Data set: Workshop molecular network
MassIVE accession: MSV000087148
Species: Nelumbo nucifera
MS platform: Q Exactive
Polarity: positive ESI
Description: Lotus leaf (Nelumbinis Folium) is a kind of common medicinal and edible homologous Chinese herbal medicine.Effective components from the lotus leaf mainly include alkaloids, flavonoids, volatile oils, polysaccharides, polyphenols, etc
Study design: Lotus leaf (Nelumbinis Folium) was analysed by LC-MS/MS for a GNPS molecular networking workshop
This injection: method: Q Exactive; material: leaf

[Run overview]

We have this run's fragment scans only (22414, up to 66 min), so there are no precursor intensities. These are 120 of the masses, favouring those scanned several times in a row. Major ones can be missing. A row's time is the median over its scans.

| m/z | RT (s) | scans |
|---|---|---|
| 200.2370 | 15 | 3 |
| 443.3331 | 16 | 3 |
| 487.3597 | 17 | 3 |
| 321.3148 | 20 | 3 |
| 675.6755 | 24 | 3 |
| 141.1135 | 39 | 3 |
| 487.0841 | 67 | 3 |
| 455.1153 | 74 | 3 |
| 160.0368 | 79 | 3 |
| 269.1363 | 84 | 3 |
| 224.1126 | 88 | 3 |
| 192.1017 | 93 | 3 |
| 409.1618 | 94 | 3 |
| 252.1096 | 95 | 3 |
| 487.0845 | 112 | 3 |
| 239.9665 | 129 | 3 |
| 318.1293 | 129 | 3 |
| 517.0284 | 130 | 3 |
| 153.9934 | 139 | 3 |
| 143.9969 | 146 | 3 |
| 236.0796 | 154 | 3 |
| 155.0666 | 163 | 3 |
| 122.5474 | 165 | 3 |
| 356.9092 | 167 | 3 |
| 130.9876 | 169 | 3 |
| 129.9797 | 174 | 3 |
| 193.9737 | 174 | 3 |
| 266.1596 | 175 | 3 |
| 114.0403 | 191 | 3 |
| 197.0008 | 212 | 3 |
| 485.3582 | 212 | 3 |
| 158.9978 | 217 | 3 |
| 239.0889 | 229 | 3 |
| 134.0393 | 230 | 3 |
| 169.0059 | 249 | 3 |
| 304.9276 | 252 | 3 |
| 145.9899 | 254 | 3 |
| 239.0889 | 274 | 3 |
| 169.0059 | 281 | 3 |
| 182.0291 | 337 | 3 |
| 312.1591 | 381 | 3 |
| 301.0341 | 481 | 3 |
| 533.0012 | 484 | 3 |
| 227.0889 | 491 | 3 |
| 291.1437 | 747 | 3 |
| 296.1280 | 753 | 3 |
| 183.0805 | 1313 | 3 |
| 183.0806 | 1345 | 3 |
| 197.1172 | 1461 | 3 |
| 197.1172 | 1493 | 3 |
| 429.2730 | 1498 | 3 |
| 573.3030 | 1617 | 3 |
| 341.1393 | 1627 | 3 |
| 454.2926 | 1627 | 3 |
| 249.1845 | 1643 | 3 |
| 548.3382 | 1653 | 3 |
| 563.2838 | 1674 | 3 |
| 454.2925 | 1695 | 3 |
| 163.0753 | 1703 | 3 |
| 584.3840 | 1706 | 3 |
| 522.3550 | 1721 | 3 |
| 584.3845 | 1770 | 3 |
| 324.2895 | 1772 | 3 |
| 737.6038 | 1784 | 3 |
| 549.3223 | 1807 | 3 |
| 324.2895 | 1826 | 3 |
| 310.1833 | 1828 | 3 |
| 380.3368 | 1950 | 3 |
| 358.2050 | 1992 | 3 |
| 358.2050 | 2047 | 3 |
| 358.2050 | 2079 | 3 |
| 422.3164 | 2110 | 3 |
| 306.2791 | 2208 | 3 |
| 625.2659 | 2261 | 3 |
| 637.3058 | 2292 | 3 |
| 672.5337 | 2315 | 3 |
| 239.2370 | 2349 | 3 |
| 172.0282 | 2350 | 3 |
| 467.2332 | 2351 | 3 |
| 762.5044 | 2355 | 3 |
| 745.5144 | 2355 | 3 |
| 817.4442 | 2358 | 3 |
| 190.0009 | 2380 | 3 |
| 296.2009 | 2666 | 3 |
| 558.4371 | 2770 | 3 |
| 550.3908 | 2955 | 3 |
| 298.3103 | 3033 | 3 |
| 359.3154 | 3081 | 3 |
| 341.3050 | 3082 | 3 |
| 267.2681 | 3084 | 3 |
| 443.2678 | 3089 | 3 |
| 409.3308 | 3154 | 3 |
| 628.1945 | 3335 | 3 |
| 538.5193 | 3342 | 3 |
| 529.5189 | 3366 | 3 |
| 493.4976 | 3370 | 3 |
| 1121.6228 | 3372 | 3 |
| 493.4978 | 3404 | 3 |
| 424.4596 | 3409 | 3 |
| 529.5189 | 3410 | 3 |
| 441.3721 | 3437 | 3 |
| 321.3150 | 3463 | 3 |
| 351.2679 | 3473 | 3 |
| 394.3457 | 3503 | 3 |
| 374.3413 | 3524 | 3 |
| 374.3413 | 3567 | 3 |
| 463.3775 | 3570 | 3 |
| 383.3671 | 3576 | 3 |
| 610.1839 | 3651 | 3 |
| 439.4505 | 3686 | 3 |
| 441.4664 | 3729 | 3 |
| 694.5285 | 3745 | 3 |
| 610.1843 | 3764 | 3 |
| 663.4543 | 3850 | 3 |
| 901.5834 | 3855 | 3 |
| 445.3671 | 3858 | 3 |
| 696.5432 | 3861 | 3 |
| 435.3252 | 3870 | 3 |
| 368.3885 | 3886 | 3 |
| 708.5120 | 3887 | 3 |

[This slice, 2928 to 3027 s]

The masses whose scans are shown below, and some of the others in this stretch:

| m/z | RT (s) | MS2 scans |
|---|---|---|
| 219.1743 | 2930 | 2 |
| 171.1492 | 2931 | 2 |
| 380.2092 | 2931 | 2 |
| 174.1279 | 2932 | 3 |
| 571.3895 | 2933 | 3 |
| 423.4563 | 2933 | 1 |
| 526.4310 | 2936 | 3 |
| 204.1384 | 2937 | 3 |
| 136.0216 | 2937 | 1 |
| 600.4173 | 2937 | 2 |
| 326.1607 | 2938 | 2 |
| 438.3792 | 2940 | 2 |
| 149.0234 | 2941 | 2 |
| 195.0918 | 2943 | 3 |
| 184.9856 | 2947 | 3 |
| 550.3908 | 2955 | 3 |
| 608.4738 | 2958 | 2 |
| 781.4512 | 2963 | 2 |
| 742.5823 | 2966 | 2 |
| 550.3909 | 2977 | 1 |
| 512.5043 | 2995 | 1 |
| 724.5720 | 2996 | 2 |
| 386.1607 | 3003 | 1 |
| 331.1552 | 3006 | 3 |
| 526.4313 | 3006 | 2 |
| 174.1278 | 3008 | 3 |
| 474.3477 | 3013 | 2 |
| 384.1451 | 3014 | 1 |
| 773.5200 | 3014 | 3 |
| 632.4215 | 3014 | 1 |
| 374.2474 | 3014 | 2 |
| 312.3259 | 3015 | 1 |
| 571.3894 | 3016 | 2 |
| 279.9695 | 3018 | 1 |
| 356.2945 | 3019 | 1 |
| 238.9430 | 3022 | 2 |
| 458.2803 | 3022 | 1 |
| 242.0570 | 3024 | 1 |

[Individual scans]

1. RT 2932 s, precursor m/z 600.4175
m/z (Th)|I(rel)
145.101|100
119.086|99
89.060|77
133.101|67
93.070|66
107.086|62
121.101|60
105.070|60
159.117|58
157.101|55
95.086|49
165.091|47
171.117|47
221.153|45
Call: Small ions: 171.117 C13H15+, 159.117 C12H15+, 157.101 C12H13+, 145.101 C11H13+, 133.101 C10H13+, 121.101 C9H13+, 119.086 C9H11+, 107.086 C8H11+, 105.070 C8H9+, 95.086 C7H11+, 93.070 C7H9+, 89.060 C4H9O2+. Commonly read as 89.060 (polyethylene glycol unit), though other structures fit.

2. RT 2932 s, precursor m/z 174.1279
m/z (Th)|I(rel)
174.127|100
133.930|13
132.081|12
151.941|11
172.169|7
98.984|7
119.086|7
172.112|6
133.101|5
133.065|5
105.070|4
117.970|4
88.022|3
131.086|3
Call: Precursor loses C3H6 to 132.081. Small ions: 172.112 C12H14N+, 133.101 C10H13+, 132.081 C9H10N+, 131.086 C10H11+, 119.086 C9H11+, 105.070 C8H9+.

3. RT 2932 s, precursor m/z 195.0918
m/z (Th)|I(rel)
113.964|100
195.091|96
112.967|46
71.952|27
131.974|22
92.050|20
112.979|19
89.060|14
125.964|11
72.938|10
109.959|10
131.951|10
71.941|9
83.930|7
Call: Reads as inorganic or metal-containing ion.

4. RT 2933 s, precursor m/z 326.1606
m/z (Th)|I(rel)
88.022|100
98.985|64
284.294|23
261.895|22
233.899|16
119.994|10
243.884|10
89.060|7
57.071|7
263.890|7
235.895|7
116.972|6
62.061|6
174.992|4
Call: Tentatively CN(C)C(=S)Sc1cc(C(C)(C)C)c(O)c(C(C)(C)C)c1 or a related isomer (C17H27NOS2, [M+H]+). Some main peaks are unassigned, so the spectrum may be mixed.

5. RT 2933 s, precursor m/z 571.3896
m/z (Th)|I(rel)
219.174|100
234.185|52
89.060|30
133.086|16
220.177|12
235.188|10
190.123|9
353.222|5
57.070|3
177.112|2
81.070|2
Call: Small ions: 133.086 C6H13O3+, 89.060 C4H9O2+. Commonly read as 133.086 (polyethylene glycol unit), 89.060 (polyethylene glycol unit), though other structures fit.

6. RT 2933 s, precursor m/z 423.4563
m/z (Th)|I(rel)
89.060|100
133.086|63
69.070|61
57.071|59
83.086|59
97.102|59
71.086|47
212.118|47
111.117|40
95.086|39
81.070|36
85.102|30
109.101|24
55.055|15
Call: C29H59O+; most likely C29H58O as [M+H]+. No structure assigned.
Peaks:
  m/z 55.055 C4H7+
  m/z 57.071 C4H9+
  m/z 69.070 C5H9+
  m/z 71.086 C5H11+
  m/z 81.070 C6H9+
  m/z 83.086 C6H11+
  m/z 85.102 C6H13+
  m/z 95.086 C7H11+
  m/z 97.102 C7H13+
  m/z 109.101 C8H13+
  m/z 111.117 C8H15+

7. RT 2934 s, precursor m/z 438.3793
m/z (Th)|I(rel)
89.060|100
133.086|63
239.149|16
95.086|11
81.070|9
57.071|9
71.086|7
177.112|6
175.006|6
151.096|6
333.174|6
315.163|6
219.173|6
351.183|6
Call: C23H52NO6+; most likely C23H48O6 as [M+NH4]+. No structure assigned. Likely class: Organooxygen compounds. A better scan would help confirm this.
Peaks:
  m/z 57.071 C4H9+
  m/z 71.086 C5H11+
  m/z 81.070 C6H9+
  m/z 95.086 C7H11+
  m/z 151.096 C6H15O4+
  m/z 239.149 C10H23O6+
Chance of each structure for C23H48O6 [M+NH4]+:
  2-[2-[2-[2-(2-tridecoxyethoxy)ethoxy]ethoxy]ethoxy]ethanol, CCCCCCCCCCCCCOCCOCCOCCOCCOCCO (8%)
  CCCCCCCCCCCC(C)OCCOCCOCCOCCOCCO (in silico) (6%)
  none of these (86%)

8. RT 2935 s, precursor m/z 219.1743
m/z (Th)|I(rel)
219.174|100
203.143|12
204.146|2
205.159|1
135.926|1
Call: C15H23O+; most likely C15H22O as [M+H]+. No structure assigned.
Peaks:
  m/z 203.143 C14H19O+ (CH4 lost)
  m/z 205.159 C14H21O+ (CH2 lost)
  m/z 219.174 C15H23O+ precursor
Chance of each structure for C15H22O [M+H]+:
  3,4,4a,8,8-pentamethyl-6,7-dihydro-5H-naphthalen-2-one, CC1=C(C)C2(C)CCCC(C)(C)C2=CC1=O (10%)
  2,2,3,4,5,6,7-heptamethyl-4H-1-benzofuran, CC1=C2OC(C)(C)C(C)=C2C(C)C(C)=C1C (5%)
  none of these (85%)

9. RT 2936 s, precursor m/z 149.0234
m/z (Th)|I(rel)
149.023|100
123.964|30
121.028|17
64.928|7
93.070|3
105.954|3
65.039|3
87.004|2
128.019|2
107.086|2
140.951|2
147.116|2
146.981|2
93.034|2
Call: Tentative composition C8H5O3+. Possibly formed in the source.

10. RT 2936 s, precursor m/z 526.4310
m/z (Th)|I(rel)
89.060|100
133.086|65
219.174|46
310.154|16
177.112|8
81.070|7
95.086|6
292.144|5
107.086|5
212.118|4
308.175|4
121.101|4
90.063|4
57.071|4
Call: Tentative composition C27H60NO8+. This spectrum alone may not be enough to confirm it.
Peaks:
  m/z 81.070 C6H9+
  m/z 95.086 C7H11+
  m/z 107.086 C8H11+
  m/z 121.101 C9H13+
  m/z 219.174 C15H23O+
Chance of each structure for C27H56O8 [M+NH4]+:
  CCCCCCCCCCCCCOCCOCCOCCOCCOCCOCCOCCO (13%)
  CC(C)CCCCCCCCCCOCCOCCOCCOCCOCCOCCOCCO (10%)
  none of these (77%)

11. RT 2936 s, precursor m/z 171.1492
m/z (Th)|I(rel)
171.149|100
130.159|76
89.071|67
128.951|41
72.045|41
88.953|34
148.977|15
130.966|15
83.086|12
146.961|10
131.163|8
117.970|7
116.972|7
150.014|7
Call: C9H19N2O+; most likely C9H18N2O as [M+H]+. No structure assigned.

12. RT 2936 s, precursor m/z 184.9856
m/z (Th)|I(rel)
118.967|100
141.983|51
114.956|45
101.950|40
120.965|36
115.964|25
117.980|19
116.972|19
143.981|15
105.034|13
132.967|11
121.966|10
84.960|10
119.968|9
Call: Reads as inorganic or metal-containing ion.

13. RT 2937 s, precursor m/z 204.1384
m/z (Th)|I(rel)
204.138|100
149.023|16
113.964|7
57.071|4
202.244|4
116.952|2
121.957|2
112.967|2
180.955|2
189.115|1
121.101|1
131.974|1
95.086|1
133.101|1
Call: Tentative composition C13H18NO+.

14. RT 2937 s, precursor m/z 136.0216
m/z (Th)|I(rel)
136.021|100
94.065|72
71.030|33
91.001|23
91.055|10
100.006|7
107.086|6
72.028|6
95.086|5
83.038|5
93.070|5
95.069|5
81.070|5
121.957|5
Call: Tentative composition C7H6NS+. This spectrum alone may not be enough to confirm it. Some main peaks are unassigned, so the spectrum may be mixed.

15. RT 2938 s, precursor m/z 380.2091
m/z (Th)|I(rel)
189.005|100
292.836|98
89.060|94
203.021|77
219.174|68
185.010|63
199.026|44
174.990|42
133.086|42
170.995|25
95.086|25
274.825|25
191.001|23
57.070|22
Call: Small ions: 133.086 C6H13O3+, 95.086 C7H11+, 89.060 C4H9O2+. Commonly read as 133.086 (polyethylene glycol unit), 89.060 (polyethylene glycol unit), though other structures fit.

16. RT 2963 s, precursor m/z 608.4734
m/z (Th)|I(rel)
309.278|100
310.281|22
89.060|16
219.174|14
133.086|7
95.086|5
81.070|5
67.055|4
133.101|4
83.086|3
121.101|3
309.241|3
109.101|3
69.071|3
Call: C32H66NO9+; most likely C32H62O9 as [M+NH4]+. No structure assigned. Likely class: Fatty Acyls.
Peaks:
  m/z 81.070 C6H9+
  m/z 95.086 C7H11+
  m/z 219.174 C15H23O+
  m/z 309.278 C20H37O2+
Chance of each structure for C32H62O9 [M+NH4]+:
  CCCCCCCCC=CCCCCCCCC(=O)OCCOCCOCCOCCOCCOCCOCCO (in silico) (17%)
  none of these (83%)

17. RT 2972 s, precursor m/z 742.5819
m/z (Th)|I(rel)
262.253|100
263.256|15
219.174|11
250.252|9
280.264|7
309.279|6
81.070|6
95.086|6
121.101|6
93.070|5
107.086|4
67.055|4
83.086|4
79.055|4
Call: Lipid HexCer 36:2;O3 (C42H79NO9, [M+H]+); chains and positions are not fixed.
Peaks:
  m/z 67.055 C5H7+
  m/z 79.055 C6H7+
  m/z 81.070 C6H9+
  m/z 83.086 C6H11+
  m/z 93.070 C7H9+
  m/z 95.086 C7H11+
  m/z 107.086 C8H11+
  m/z 121.101 C9H13+
  m/z 219.174 C15H23O+
  m/z 250.252 C17H32N+
  m/z 262.253 C18H32N+
  m/z 280.264 C18H34NO+
  m/z 309.279 C20H37O2+

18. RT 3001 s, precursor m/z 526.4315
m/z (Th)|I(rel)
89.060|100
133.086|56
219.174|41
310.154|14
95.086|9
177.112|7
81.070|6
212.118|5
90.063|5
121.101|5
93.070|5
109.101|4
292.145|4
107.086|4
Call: C27H60NO8+; most likely C27H56O8 as [M+NH4]+. No structure assigned. A better scan would help confirm this.
Peaks:
  m/z 81.070 C6H9+
  m/z 93.070 C7H9+
  m/z 95.086 C7H11+
  m/z 109.101 C8H13+
  m/z 121.101 C9H13+
  m/z 219.174 C15H23O+
Chance of each structure for C27H56O8 [M+NH4]+:
  CCCCCCCCCCCCCOCCOCCOCCOCCOCCOCCOCCO (15%)
  CCCCCCCCCCCC(C)OCCOCCOCCOCCOCCOCCOCCO (in silico) (8%)
  none of these (77%)

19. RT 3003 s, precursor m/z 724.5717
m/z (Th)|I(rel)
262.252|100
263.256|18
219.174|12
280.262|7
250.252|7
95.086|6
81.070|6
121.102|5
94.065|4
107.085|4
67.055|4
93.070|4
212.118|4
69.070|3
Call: Lipid HexCer 36:3;O2 (C42H77NO8, [M+H]+); chains and positions are not fixed.
Peaks:
  m/z 81.070 C6H9+
  m/z 94.065 C6H8N+
  m/z 95.086 C7H11+
  m/z 121.102 C9H13+
  m/z 219.174 C15H23O+
  m/z 262.252 C18H32N+

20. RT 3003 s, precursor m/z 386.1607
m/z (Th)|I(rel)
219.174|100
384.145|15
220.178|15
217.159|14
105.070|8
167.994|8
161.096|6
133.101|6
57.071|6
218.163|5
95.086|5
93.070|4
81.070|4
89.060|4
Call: Tentative composition C22H28NOS2+. Likely class: Benzothiazoles.
Peaks:
  m/z 57.071 C4H9+
  m/z 93.070 C7H9+
  m/z 95.086 C7H11+
  m/z 105.070 C8H9+
  m/z 133.101 C10H13+
  m/z 161.096 C11H13O+
  m/z 167.994 C7H6NS2+
  m/z 217.159 C15H21O+
  m/z 219.174 C15H23O+

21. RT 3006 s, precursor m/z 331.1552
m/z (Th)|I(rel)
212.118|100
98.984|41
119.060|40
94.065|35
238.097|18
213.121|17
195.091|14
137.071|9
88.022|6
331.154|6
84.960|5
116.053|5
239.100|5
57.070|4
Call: Tentative composition C20H19N4O+.
Peaks:
  m/z 57.070 C4H9+
  m/z 94.065 C6H8N+
  m/z 119.060 C7H7N2+
  m/z 137.071 C7H9N2O+
  m/z 195.091 C13H11N2+
  m/z 212.118 C13H14N3+
  m/z 238.097 C14H12N3O+ (C6H7N lost)
  m/z 331.154 C20H19N4O+ precursor
Chance of each structure for C20H18N4O [M+H]+:
  1-(N,N'-diphenylcarbamimidoyl)-3-phenylurea, O=C(NC(=Nc1ccccc1)Nc1ccccc1)Nc1ccccc1 (34%)
  none of these (66%)

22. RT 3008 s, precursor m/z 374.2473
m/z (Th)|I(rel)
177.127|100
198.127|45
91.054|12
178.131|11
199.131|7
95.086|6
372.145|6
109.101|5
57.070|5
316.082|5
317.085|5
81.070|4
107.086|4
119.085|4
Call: Ranked ion formulas (unconfirmed): C26H32NO+ 0.66; C18H36N3O3S+ 0.26. Under C26H32NO+: assigned product ions: 198.127 C14H16N+, 177.127 C12H17O+, 119.085 C9H11+, 109.101 C8H13+, 107.086 C8H11+, 95.086 C7H11+, 91.054 C7H7+, 81.070 C6H9+, 57.070 C4H9+.

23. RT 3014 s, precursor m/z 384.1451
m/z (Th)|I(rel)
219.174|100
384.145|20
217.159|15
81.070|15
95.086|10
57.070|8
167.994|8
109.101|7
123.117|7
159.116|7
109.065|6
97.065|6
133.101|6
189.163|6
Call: Small ions: 123.117 C9H15+, 109.101 C8H13+, 109.065 C7H9O+, 97.065 C6H9O+, 95.086 C7H11+, 81.070 C6H9+.

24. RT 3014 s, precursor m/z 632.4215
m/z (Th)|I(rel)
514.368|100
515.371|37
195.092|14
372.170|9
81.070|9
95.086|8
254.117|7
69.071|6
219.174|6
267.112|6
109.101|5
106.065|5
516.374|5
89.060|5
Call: Small ions: 109.101 C8H13+, 95.086 C7H11+, 81.070 C6H9+.

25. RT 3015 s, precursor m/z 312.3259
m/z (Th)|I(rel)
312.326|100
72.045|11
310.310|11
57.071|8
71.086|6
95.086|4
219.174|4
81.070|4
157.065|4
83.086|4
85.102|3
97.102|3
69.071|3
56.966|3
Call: C20H42NO+; most likely C20H41NO as [M+H]+. No structure assigned.
Peaks:
  m/z 57.071 C4H9+
  m/z 69.071 C5H9+
  m/z 71.086 C5H11+
  m/z 72.045 C3H6NO+
  m/z 81.070 C6H9+
  m/z 83.086 C6H11+
  m/z 85.102 C6H13+
  m/z 95.086 C7H11+
  m/z 97.102 C7H13+
  m/z 312.326 C20H42NO+ precursor

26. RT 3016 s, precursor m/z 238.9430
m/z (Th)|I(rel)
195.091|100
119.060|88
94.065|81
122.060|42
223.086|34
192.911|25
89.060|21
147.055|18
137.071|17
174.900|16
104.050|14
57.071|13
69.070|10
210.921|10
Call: Unassigned.

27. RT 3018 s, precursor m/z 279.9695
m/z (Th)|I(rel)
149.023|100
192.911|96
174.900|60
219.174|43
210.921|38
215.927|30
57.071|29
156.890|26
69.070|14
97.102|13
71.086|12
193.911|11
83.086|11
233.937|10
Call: No confident match or formula.

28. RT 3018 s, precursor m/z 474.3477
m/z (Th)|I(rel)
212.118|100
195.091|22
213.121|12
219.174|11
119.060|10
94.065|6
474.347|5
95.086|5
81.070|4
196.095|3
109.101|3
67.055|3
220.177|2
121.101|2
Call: Small ions: 119.060 C7H7N2+, 94.065 C6H8N+.

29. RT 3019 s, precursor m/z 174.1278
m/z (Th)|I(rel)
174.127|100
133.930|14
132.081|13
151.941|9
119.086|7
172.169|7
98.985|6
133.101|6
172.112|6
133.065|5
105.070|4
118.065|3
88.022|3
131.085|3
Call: Tentative composition C12H16N+.

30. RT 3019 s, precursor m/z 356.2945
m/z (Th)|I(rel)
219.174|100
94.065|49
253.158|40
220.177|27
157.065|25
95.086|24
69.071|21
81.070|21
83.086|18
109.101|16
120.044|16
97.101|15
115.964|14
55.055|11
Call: C24H38NO+; most likely C24H37NO as [M+H]+. No structure assigned.
Peaks:
  m/z 55.055 C4H7+
  m/z 69.071 C5H9+
  m/z 81.070 C6H9+
  m/z 83.086 C6H11+
  m/z 94.065 C6H8N+
  m/z 95.086 C7H11+
  m/z 97.101 C7H13+
  m/z 109.101 C8H13+
  m/z 120.044 C7H6NO+
  m/z 157.065 C11H9O+
  m/z 219.174 C15H23O+

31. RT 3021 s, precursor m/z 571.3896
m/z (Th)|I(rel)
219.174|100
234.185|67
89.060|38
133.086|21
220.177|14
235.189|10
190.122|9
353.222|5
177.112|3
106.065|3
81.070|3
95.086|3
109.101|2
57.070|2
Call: Small ions: 133.086 C6H13O3+, 89.060 C4H9O2+. Commonly read as 133.086 (polyethylene glycol unit), 89.060 (polyethylene glycol unit), though other structures fit.

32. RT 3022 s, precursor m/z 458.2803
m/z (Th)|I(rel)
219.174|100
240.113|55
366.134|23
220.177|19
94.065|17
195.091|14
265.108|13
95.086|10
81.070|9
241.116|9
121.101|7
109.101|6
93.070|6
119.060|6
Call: Small ions: 121.101 C9H13+, 119.060 C7H7N2+, 109.101 C8H13+, 95.086 C7H11+, 94.065 C6H8N+, 93.070 C7H9+, 81.070 C6H9+. Ranked ion formulas (unconfirmed): C29H36N3O2+ 0.22.

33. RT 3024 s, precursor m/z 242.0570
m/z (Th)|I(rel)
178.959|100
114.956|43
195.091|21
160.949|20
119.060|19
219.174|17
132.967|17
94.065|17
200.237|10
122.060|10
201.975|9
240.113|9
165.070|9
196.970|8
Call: Small ions: 122.060 C7H8NO+, 94.065 C6H8N+.

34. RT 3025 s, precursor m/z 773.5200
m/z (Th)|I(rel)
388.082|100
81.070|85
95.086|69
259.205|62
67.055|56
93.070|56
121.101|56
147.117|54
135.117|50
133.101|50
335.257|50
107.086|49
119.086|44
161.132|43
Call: Small ions: 147.117 C11H15+, 135.117 C10H15+, 133.101 C10H13+, 121.101 C9H13+, 119.086 C9H11+, 107.086 C8H11+, 95.086 C7H11+, 93.070 C7H9+, 81.070 C6H9+.

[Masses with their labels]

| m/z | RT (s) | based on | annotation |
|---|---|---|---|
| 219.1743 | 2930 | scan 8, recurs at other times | probably C15H22O [M+H]+ (perhaps background, or a peak's tail) |
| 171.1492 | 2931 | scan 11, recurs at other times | probably C9H18N2O [M+H]+ (perhaps background, or a peak's tail) |
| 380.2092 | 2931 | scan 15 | not assigned |
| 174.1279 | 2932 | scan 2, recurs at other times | not assigned (perhaps background, or a peak's tail) |
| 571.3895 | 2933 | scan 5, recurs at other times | not assigned (perhaps background, or a peak's tail) |
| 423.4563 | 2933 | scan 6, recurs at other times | probably C29H58O [M+H]+ (perhaps background, or a peak's tail) |
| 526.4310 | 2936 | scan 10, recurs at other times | tentatively C27H60NO8+ (perhaps background, or a peak's tail) |
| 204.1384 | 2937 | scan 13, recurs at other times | tentatively C13H18NO+ (perhaps background, or a peak's tail) |
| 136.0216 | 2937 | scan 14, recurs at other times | tentatively C7H6NS+ (the spectrum may be mixed) (perhaps background, or a peak's tail) |
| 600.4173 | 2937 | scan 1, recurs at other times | not assigned (perhaps background, or a peak's tail) |
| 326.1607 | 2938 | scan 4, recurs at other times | tentatively CN(C)C(=S)Sc1cc(C(C)(C)C)c(O)c(C(C)(C)C)c1 or an isomer, C17H27NOS2 [M+H]+ (the spectrum may be mixed) (perhaps background, or a peak's tail) |
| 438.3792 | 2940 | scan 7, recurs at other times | probably C23H48O6 [M+NH4]+ (perhaps background, or a peak's tail) |
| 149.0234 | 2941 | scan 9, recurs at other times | tentatively C8H5O3+ (perhaps background, or a peak's tail) |
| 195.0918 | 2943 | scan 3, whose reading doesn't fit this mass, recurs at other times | not assigned (perhaps background, or a peak's tail) |
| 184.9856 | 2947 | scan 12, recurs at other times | probably an inorganic or metal-containing ion (perhaps background, or a peak's tail) |
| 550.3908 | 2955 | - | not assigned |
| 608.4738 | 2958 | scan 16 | probably C32H62O9 [M+NH4]+ |
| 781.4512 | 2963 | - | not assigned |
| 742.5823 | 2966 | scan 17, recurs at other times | HexCer 36:2;O3, C42H79NO9 [M+H]+ (perhaps background, or a peak's tail) |
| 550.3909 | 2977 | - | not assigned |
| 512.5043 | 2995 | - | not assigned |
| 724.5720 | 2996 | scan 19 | HexCer 36:3;O2, C42H77NO8 [M+H]+ |
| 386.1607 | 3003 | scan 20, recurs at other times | tentatively C22H28NOS2+ (perhaps background, or a peak's tail) |
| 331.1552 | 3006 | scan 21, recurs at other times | tentatively C20H19N4O+ (perhaps background, or a peak's tail) |
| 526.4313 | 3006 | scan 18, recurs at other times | probably C27H56O8 [M+NH4]+ (perhaps background, or a peak's tail) |
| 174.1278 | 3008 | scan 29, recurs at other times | tentatively C12H16N+ (perhaps background, or a peak's tail) |
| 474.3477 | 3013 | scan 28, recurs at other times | not assigned (perhaps background, or a peak's tail) |
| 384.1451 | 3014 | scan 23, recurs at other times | not assigned (perhaps background, or a peak's tail) |
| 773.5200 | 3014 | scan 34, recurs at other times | not assigned (perhaps background, or a peak's tail) |
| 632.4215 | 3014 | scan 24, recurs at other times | not assigned (perhaps background, or a peak's tail) |
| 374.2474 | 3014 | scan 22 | not assigned |
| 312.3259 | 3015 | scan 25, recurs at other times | probably C20H41NO [M+H]+ (perhaps background, or a peak's tail) |
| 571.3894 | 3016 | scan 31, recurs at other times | not assigned (perhaps background, or a peak's tail) |
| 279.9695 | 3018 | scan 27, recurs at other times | not assigned (perhaps background, or a peak's tail) |
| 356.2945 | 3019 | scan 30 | probably C24H37NO [M+H]+ |
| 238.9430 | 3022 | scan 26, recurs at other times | not assigned (perhaps background, or a peak's tail) |
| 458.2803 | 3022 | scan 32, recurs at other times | not assigned (perhaps background, or a peak's tail) |
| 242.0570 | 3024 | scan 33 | not assigned |